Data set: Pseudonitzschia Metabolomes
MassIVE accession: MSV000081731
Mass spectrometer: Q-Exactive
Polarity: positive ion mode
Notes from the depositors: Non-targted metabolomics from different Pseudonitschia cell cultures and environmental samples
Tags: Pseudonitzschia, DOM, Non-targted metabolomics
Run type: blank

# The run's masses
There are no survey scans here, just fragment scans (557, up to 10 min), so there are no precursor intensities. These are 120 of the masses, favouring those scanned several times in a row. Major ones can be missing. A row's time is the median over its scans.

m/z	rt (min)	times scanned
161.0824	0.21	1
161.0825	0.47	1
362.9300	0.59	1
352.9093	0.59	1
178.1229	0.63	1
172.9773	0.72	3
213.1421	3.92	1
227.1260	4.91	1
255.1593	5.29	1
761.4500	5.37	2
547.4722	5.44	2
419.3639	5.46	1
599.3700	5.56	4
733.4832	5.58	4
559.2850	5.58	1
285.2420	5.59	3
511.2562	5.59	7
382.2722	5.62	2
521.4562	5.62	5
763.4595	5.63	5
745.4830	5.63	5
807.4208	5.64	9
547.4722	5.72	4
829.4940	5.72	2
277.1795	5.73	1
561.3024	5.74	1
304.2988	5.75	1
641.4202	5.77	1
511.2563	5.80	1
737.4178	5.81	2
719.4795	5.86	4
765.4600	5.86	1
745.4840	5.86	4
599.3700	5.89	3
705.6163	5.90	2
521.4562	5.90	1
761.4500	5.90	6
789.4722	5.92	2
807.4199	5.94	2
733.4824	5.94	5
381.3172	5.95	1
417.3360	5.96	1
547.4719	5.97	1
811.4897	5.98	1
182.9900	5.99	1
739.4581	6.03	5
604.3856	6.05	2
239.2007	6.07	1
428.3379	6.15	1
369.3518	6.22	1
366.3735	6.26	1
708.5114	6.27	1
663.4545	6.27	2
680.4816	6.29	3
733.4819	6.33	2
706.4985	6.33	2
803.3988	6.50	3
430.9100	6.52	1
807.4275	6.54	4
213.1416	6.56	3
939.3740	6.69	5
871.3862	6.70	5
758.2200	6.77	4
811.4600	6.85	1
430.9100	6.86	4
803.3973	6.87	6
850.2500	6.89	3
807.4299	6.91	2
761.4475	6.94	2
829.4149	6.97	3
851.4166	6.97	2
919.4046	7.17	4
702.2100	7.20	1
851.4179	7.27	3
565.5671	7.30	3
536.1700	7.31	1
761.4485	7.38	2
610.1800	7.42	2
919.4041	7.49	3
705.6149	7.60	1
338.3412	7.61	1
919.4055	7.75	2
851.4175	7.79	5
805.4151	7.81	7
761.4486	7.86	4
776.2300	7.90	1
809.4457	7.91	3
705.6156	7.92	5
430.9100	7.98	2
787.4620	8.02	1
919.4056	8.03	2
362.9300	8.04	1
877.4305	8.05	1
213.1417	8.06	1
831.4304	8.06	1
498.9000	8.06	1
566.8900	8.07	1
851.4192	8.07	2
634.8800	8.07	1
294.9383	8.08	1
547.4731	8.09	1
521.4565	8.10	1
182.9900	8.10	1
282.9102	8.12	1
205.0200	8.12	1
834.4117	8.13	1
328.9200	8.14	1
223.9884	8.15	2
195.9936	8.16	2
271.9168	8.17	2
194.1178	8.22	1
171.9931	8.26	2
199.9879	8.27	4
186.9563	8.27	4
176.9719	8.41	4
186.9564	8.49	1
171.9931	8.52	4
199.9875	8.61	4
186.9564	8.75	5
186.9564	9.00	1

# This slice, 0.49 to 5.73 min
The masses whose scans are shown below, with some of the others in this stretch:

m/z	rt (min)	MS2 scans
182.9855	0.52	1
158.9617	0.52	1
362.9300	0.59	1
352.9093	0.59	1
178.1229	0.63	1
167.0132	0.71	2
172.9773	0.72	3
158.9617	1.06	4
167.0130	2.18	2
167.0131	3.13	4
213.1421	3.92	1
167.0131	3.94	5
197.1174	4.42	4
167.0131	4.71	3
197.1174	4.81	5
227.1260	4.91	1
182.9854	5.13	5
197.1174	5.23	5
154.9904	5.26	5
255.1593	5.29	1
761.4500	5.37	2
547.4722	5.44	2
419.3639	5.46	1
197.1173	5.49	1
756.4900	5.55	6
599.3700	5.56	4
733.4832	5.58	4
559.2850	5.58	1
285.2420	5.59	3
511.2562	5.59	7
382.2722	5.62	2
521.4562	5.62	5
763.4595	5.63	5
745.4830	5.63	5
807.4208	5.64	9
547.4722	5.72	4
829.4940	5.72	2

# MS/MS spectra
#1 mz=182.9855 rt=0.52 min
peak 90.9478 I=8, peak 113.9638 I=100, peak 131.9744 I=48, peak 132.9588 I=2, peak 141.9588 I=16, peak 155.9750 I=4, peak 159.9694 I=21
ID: Likely inorganic or metal-containing ion. (p = 0.80)

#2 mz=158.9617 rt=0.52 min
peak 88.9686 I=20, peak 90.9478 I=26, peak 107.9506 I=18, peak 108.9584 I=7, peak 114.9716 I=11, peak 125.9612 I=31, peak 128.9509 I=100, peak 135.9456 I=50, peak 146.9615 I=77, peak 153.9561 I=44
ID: Likely salt cluster ion. (p = 0.80)

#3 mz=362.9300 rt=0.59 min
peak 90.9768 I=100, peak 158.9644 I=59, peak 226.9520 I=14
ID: Likely salt cluster ion. (p = 0.97)

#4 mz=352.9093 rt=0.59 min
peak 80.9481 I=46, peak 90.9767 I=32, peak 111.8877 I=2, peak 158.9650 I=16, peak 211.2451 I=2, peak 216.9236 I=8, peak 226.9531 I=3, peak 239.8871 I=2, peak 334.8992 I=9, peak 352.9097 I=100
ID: Likely inorganic or metal-containing ion. (p = 0.80)

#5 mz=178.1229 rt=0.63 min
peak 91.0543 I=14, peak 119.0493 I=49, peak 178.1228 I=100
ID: The ion is C11H16NO+. (p = 1.00).
Possible structures for C11H16NO [M]+ (probability): trimethyl(phenacyl)azanium, C[N+](C)(C)CC(=O)c1ccccc1 0.28; (2-formylphenyl)methyl-trimethylazanium, C[N+](C)(C)Cc1ccccc1C=O 0.18; [(E)-2-(4-hydroxyphenyl)ethenyl]-trimethylazanium, C[N+](C)(C)C=Cc1ccc(O)cc1 0.13; trimethyl-(4-methylbenzoyl)azanium, Cc1ccc(C(=O)[N+](C)(C)C)cc1 0.05; not listed 0.36
Assigned peaks: 91.0543 C7H7+ loss of C4H9NO; 119.0493 C8H7O+ loss of C3H9N; 178.1228 precursor

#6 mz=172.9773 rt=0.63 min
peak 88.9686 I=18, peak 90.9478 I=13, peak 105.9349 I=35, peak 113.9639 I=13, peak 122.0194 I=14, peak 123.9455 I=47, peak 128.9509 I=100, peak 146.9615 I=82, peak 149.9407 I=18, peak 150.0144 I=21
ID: Likely inorganic or metal-containing ion. (p = 0.80)

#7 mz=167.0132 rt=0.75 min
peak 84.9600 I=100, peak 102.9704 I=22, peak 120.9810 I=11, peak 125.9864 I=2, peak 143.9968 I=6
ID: Likely inorganic or metal-containing ion. (p = 0.80)

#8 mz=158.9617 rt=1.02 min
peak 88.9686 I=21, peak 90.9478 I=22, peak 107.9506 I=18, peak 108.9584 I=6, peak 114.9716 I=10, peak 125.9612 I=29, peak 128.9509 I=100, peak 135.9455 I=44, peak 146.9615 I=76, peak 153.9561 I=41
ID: Likely salt cluster ion. (p = 0.80)

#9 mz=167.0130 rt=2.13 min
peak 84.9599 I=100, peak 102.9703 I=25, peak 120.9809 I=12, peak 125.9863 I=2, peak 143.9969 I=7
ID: Likely inorganic or metal-containing ion. (p = 0.80)

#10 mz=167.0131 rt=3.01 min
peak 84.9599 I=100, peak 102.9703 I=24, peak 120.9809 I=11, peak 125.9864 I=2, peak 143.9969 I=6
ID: Likely inorganic or metal-containing ion. (p = 0.80)

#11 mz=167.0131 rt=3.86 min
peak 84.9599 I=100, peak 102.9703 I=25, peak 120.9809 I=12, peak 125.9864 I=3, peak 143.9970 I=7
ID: Likely inorganic or metal-containing ion. (p = 0.80)

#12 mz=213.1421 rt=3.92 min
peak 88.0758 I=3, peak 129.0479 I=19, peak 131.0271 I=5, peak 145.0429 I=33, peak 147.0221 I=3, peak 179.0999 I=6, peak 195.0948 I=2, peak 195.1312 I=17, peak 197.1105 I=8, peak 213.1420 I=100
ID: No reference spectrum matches. No formula scored well. Mass differences fit H2O to 195.1312.

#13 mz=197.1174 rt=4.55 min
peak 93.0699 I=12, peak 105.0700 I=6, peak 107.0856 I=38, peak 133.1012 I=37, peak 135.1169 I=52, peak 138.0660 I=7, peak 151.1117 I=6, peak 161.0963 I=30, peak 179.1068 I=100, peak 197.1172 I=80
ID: Putatively Loliolide (C11H16O3, [M+H]+): CC1(C)CC(O)CC2(C)OC(=O)C=C12. Class: Benzofurans.
Assigned peaks: 93.0699 C7H9+; 105.0700 C8H9+ loss of C3H8O3; 107.0856 C8H11+ loss of C3H6O3; 133.1012 C10H13+ loss of CH2O2 + H2O; 135.1169 C10H15+ loss of CH2O3; 151.1117 C10H15O+ loss of CH2O2; 161.0963 C11H13O+ loss of 2 H2O; 179.1068 C11H15O2+ loss of H2O; 197.1172 precursor

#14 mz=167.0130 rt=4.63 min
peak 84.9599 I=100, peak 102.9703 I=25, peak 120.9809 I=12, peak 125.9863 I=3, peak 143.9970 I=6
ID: Likely inorganic or metal-containing ion. (p = 0.80)

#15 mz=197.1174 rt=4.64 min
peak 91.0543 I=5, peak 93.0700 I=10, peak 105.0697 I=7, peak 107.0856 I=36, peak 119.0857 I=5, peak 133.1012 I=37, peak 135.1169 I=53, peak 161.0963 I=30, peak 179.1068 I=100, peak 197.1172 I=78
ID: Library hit: Loliolide; C11H16O3; [M+H]+; CC12CC(O)CC(C)(C)C1=CC(=O)O2. Stereochemistry is not determined.
Assigned peaks: 91.0543 C7H7+; 93.0700 C7H9+; 105.0697 C8H9+ loss of C3H8O3; 107.0856 C8H11+ loss of C3H6O3; 119.0857 C9H11+ loss of C2H6O3; 133.1012 C10H13+ loss of CH2O2 + H2O; 135.1169 C10H15+ loss of CH2O3; 161.0963 C11H13O+ loss of 2 H2O; 179.1068 C11H15O2+ loss of H2O; 197.1172 precursor

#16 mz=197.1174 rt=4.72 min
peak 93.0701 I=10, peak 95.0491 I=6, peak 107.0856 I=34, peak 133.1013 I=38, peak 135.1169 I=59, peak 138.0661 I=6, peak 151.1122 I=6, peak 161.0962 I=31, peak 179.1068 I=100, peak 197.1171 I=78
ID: [M+H]+, C11H16O3, OC1CC(C)(C)C2=CC(=O)OC2(C)C1, Loliolide [level 2]. Class: Benzofurans.
Assigned peaks: 93.0701 C7H9+; 95.0491 C6H7O+; 107.0856 C8H11+ loss of C3H6O3; 133.1013 C10H13+ loss of CH2O2 + H2O; 135.1169 C10H15+ loss of CH2O3; 151.1122 C10H15O+ loss of CH2O2; 161.0962 C11H13O+ loss of 2 H2O; 179.1068 C11H15O2+ loss of H2O; 197.1171 precursor

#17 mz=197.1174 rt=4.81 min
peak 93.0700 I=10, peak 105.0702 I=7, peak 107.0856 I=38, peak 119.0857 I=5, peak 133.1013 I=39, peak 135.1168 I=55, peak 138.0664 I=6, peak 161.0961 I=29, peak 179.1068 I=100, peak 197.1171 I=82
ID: Level 2: Loliolide | C11H16O3 | [M+H]+ | CC1(C)CC(O)CC2(C)OC(=O)C=C12.
Assigned peaks: 93.0700 C7H9+; 105.0702 C8H9+ loss of C3H8O3; 107.0856 C8H11+ loss of C3H6O3; 119.0857 C9H11+ loss of C2H6O3; 133.1013 C10H13+ loss of CH2O2 + H2O; 135.1168 C10H15+ loss of CH2O3; 161.0961 C11H13O+ loss of 2 H2O; 179.1068 C11H15O2+ loss of H2O; 197.1171 precursor

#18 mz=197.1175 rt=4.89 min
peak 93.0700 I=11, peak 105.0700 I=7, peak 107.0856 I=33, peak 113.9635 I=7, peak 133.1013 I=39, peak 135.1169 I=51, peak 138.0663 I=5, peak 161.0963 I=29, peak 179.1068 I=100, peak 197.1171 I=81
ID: Level 2: Loliolide | C11H16O3 | [M+H]+ | CC1(C)CC(O)CC2(C)OC(=O)C=C12.
Assigned peaks: 93.0700 C7H9+; 105.0700 C8H9+ loss of C3H8O3; 107.0856 C8H11+ loss of C3H6O3; 133.1013 C10H13+ loss of CH2O2 + H2O; 135.1169 C10H15+ loss of CH2O3; 161.0963 C11H13O+ loss of 2 H2O; 179.1068 C11H15O2+ loss of H2O; 197.1171 precursor

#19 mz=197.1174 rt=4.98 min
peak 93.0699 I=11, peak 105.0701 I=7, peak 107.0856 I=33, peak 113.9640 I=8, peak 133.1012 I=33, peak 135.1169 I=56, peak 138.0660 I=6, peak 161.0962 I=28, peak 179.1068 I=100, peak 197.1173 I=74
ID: [M+H]+, C11H16O3, CC1(C)CC(O)CC2(C)OC(=O)C=C12, Loliolide [level 2] Isomers are not excluded.
Assigned peaks: 93.0699 C7H9+; 105.0701 C8H9+ loss of C3H8O3; 107.0856 C8H11+ loss of C3H6O3; 133.1012 C10H13+ loss of CH2O2 + H2O; 135.1169 C10H15+ loss of CH2O3; 161.0962 C11H13O+ loss of 2 H2O; 179.1068 C11H15O2+ loss of H2O; 197.1173 precursor

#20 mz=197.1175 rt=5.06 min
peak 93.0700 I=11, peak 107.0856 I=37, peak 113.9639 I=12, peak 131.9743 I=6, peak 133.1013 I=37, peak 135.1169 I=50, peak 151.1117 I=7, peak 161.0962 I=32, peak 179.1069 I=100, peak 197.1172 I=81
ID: Level 2: Loliolide | C11H16O3 | [M+H]+ | CC1(C)CC(O)CC2(C)OC(=O)C=C12.
Assigned peaks: 93.0700 C7H9+; 107.0856 C8H11+ loss of C3H6O3; 133.1013 C10H13+ loss of CH2O2 + H2O; 135.1169 C10H15+ loss of CH2O3; 151.1117 C10H15O+ loss of CH2O2; 161.0962 C11H13O+ loss of 2 H2O; 179.1069 C11H15O2+ loss of H2O; 197.1172 precursor

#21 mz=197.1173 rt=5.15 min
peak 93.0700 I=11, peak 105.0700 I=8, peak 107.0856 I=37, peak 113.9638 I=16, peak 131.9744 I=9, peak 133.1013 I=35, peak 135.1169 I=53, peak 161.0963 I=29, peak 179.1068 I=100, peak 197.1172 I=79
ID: [M+H]+ of Loliolide (C11H16O3); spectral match. O1C(=O)C=C2C(C)(C)CC(O)CC12C. Belongs to Organoheterocyclic compounds > Benzofurans.
Assigned peaks: 93.0700 C7H9+; 105.0700 C8H9+ loss of C3H8O3; 107.0856 C8H11+ loss of C3H6O3; 133.1013 C10H13+ loss of CH2O2 + H2O; 135.1169 C10H15+ loss of CH2O3; 161.0963 C11H13O+ loss of 2 H2O; 179.1068 C11H15O2+ loss of H2O; 197.1172 precursor

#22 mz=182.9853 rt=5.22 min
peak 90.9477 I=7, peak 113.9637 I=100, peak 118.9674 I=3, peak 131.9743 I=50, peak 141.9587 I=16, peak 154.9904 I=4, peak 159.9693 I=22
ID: Likely inorganic or metal-containing ion. (p = 0.80)

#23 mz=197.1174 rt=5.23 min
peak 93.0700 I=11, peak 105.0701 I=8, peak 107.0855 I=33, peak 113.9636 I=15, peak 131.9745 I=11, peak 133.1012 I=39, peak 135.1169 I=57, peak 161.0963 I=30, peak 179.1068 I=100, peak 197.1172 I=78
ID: Putatively Loliolide (C11H16O3, [M+H]+): O1C(=O)C=C2C(C)(C)CC(O)CC12C. Belongs to Organoheterocyclic compounds > Benzofurans.
Assigned peaks: 93.0700 C7H9+; 105.0701 C8H9+ loss of C3H8O3; 107.0855 C8H11+ loss of C3H6O3; 133.1012 C10H13+ loss of CH2O2 + H2O; 135.1169 C10H15+ loss of CH2O3; 161.0963 C11H13O+ loss of 2 H2O; 179.1068 C11H15O2+ loss of H2O; 197.1172 precursor

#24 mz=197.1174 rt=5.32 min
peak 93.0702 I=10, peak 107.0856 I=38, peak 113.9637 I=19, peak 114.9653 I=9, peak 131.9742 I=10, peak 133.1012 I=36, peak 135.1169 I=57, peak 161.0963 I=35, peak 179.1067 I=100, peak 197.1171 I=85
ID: Level 2: Loliolide | C11H16O3 | [M+H]+ | CC1(C)CC(O)CC2(C)OC(=O)C=C12. Belongs to Organoheterocyclic compounds / Benzofurans.
Assigned peaks: 93.0702 C7H9+; 107.0856 C8H11+ loss of C3H6O3; 133.1012 C10H13+ loss of CH2O2 + H2O; 135.1169 C10H15+ loss of CH2O3; 161.0963 C11H13O+ loss of 2 H2O; 179.1067 C11H15O2+ loss of H2O; 197.1171 precursor

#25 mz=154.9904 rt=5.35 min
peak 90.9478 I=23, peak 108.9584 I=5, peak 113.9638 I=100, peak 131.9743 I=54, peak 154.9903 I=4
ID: Likely inorganic or metal-containing ion. (p = 0.80)

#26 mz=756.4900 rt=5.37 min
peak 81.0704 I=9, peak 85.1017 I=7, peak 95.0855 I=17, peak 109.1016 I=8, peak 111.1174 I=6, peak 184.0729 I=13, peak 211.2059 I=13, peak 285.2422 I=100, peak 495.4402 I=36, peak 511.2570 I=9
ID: [M+NH4]+ of SQDG 28:0, C37H70O12S. (p = 0.99).
Assigned peaks: 81.0704 C6H9+; 85.1017 C6H13+; 95.0855 C7H11+; 109.1016 C8H13+; 111.1174 C8H15+; 211.2059 C14H27O+; 285.2422 C17H33O3+; 495.4402 C31H59O4+; 511.2570 C23H43O10S+

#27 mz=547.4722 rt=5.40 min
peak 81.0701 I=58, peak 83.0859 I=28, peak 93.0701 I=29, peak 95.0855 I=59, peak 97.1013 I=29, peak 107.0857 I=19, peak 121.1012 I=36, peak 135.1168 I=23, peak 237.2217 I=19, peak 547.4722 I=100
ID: The ion is C35H63O4+. (p = 0.99).
Assigned peaks: 81.0701 C6H9+; 83.0859 C6H11+; 93.0701 C7H9+; 95.0855 C7H11+; 97.1013 C7H13+; 107.0857 C8H11+; 121.1012 C9H13+; 135.1168 C10H15+; 237.2217 C16H29O+; 547.4722 precursor

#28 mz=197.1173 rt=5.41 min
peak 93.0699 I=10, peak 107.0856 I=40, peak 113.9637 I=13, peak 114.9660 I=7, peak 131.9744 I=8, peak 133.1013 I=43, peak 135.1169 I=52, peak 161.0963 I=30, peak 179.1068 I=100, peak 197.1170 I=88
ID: Neutral formula C11H16O3 ([M+H]+); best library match Loliolide, SMILES CC1(C)CC(O)CC2(C)OC(=O)C=C12. (Organoheterocyclic compounds > Benzofurans).
Assigned peaks: 93.0699 C7H9+; 107.0856 C8H11+ loss of C3H6O3; 133.1013 C10H13+ loss of CH2O2 + H2O; 135.1169 C10H15+ loss of CH2O3; 161.0963 C11H13O+ loss of 2 H2O; 179.1068 C11H15O2+ loss of H2O; 197.1170 precursor

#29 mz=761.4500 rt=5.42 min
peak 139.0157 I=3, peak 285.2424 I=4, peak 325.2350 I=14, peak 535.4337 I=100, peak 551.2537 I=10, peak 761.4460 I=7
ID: Likely the lipid SQDG 28:0 (C37H70O12S, [M+Na]+). (p = 0.77).
Assigned peaks: 285.2424 C17H33O3+; 325.2350 C17H34NaO4+; 535.4337 C31H60NaO5+; 551.2537 C25H43O11S+; 761.4460 precursor

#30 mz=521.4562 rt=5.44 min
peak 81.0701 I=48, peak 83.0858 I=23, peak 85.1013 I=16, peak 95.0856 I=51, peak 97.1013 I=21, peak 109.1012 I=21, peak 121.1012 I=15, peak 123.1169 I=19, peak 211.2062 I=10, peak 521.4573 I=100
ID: Ion C33H61O4+, likely [M+H-H2O]+ of C33H62O5; structure open. (p = 0.97). Class: Glycerolipids.
Assigned peaks: 81.0701 C6H9+; 83.0858 C6H11+; 85.1013 C6H13+; 95.0856 C7H11+; 97.1013 C7H13+; 109.1012 C8H13+; 121.1012 C9H13+; 123.1169 C9H15+; 211.2062 C14H27O+; 521.4573 precursor

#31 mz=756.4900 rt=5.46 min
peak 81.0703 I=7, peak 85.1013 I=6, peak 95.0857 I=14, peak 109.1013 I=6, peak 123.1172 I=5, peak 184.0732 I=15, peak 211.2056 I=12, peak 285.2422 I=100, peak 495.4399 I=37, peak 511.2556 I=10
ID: [M+NH4]+ of SQDG 28:0, C37H70O12S. (p = 0.98).
Assigned peaks: 81.0703 C6H9+; 85.1013 C6H13+; 95.0857 C7H11+; 109.1013 C8H13+; 123.1172 C9H15+; 211.2056 C14H27O+; 285.2422 C17H33O3+; 495.4399 C31H59O4+

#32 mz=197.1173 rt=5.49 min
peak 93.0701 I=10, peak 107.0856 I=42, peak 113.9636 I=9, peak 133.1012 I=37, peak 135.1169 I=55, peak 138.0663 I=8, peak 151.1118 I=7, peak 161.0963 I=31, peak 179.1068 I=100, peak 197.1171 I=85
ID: [M+H]+, C11H16O3, O=C1C=C2C(C)(C)CC(O)CC2(C)O1, Loliolide [level 2]. Class: Organoheterocyclic compounds > Benzofurans.
Assigned peaks: 93.0701 C7H9+; 107.0856 C8H11+ loss of C3H6O3; 133.1012 C10H13+ loss of CH2O2 + H2O; 135.1169 C10H15+ loss of CH2O3; 151.1118 C10H15O+ loss of CH2O2; 161.0963 C11H13O+ loss of 2 H2O; 179.1068 C11H15O2+ loss of H2O; 197.1171 precursor

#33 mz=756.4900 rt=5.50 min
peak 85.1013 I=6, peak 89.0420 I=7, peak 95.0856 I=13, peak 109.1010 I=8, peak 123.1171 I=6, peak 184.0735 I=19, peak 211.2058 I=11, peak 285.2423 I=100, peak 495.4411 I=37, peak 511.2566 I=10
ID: [M+NH4]+ of SQDG 28:0, C37H70O12S. (p = 0.98).
Assigned peaks: 85.1013 C6H13+; 89.0420 C4H9S+; 95.0856 C7H11+; 109.1010 C8H13+; 123.1171 C9H15+; 211.2058 C14H27O+; 285.2423 C17H33O3+; 495.4411 C31H59O4+; 511.2566 C23H43O10S+

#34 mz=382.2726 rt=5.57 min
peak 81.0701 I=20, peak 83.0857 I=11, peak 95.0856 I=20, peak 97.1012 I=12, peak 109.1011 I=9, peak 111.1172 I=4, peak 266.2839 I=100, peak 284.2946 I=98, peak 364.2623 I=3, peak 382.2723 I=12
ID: Tentative: SPBP 18:0;O2 (C18H40NO5P, [M+H]+).
Assigned peaks: 81.0701 C6H9+; 95.0856 C7H11+; 284.2946 C18H38NO+ loss of H3PO4; 364.2623 C18H39NO4P+ loss of H2O; 382.2723 precursor

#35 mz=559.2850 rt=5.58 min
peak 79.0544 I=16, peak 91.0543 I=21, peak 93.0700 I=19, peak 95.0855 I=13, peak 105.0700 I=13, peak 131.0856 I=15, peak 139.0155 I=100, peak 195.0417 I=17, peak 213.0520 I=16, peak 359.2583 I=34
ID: Tentative composition C28H48O7PS+. (p = 0.85).
Assigned peaks: 79.0544 C6H7+; 91.0543 C7H7+; 93.0700 C7H9+; 95.0855 C7H11+; 105.0700 C8H9+; 131.0856 C10H11+; 139.0155 C3H8O4P+; 195.0417 C6H12O5P+; 213.0520 C6H14O6P+; 359.2583 C23H35O3+

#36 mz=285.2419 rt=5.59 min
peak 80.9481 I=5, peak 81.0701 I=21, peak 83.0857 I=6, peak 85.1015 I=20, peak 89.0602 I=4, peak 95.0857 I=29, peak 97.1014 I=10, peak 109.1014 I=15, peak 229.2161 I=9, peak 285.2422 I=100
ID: Tentatively the lipid MG 14:0 (C17H34O4, [M+H-H2O]+). (p = 0.67).
Assigned peaks: 81.0701 C6H9+; 83.0857 C6H11+; 85.1015 C6H13+; 95.0857 C7H11+; 97.1014 C7H13+; 109.1014 C8H13+; 229.2161 C14H29O2+ loss of C3H4O; 285.2422 precursor

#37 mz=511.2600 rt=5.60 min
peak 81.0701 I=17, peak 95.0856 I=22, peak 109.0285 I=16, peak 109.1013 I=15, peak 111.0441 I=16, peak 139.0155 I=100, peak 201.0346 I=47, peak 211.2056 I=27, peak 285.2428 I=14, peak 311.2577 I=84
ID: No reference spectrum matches. No formula scored well. By mass alone: 111.0441 C6H7O2+, 109.1013 C8H13+, 109.0285 C6H5O2+, 95.0856 C7H11+, 81.0701 C6H9+.

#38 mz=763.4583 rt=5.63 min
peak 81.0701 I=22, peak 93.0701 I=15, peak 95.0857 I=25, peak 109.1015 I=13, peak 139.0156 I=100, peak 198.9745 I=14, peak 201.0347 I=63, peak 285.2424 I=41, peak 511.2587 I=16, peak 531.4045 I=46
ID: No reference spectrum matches. No formula scored well. By mass alone: 109.1015 C8H13+, 95.0857 C7H11+, 93.0701 C7H9+, 81.0701 C6H9+.

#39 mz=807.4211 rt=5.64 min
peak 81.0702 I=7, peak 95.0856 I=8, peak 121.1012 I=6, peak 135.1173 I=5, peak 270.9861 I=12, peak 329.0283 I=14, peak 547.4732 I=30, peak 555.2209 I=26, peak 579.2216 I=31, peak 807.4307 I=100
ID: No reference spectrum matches. No formula scored well. By mass alone: 135.1173 C10H15+, 121.1012 C9H13+, 95.0856 C7H11+, 81.0702 C6H9+.

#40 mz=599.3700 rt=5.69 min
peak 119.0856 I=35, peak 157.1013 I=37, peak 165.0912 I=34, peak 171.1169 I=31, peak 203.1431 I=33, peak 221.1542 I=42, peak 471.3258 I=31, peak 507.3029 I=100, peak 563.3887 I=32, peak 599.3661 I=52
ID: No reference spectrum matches. No formula scored well. By mass alone: 171.1169 C13H15+, 165.0912 C10H13O2+, 157.1013 C12H13+, 119.0856 C9H11+.

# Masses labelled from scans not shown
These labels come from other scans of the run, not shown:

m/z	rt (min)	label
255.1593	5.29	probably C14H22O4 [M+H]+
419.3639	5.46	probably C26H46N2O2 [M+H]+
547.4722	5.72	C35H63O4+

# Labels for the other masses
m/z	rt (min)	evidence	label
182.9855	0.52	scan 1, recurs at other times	probably an inorganic or metal-containing ion (perhaps background, or a peak's tail)
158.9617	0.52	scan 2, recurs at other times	probably a salt cluster ion (perhaps background, or a peak's tail)
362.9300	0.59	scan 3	probably a salt cluster ion
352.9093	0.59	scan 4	probably an inorganic or metal-containing ion
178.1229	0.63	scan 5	C11H16NO+
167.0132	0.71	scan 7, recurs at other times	probably an inorganic or metal-containing ion (perhaps background, or a peak's tail)
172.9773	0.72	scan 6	probably an inorganic or metal-containing ion
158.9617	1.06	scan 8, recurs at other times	probably a salt cluster ion (perhaps background, or a peak's tail)
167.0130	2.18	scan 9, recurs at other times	probably an inorganic or metal-containing ion (perhaps background, or a peak's tail)
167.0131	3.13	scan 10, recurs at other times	probably an inorganic or metal-containing ion (perhaps background, or a peak's tail)
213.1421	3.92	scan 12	no label
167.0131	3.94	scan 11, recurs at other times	probably an inorganic or metal-containing ion (perhaps background, or a peak's tail)
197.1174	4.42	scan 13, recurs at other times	putatively Loliolide, C11H16O3 [M+H]+ (perhaps background, or a peak's tail)
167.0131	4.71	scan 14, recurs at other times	probably an inorganic or metal-containing ion (perhaps background, or a peak's tail)
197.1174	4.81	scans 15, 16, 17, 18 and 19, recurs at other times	putatively Loliolide, C11H16O3 [M+H]+ (perhaps background, or a peak's tail)
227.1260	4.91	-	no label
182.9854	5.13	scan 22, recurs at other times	probably an inorganic or metal-containing ion (perhaps background, or a peak's tail)
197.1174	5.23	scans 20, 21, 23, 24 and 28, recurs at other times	putatively Loliolide, C11H16O3 [M+H]+ (perhaps background, or a peak's tail)
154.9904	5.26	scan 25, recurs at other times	probably an inorganic or metal-containing ion (perhaps background, or a peak's tail)
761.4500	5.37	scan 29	likely SQDG 28:0, C37H70O12S [M+Na]+
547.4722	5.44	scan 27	C35H63O4+
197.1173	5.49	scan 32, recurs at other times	putatively Loliolide, C11H16O3 [M+H]+ (perhaps background, or a peak's tail)
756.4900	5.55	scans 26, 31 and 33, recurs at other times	SQDG 28:0, C37H70O12S [M+NH4]+ (perhaps background, or a peak's tail)
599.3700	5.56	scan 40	no label
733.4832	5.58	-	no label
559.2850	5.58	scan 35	tentatively C28H48O7PS+
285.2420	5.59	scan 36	tentatively MG 14:0, C17H34O4 [M+H-H2O]+
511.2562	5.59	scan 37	no label
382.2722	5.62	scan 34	tentatively SPBP 18:0;O2 or an isomer, C18H40NO5P [M+H]+
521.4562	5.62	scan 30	probably C33H62O5 [M+H-H2O]+
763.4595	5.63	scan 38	no label
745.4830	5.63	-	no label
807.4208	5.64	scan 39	no label
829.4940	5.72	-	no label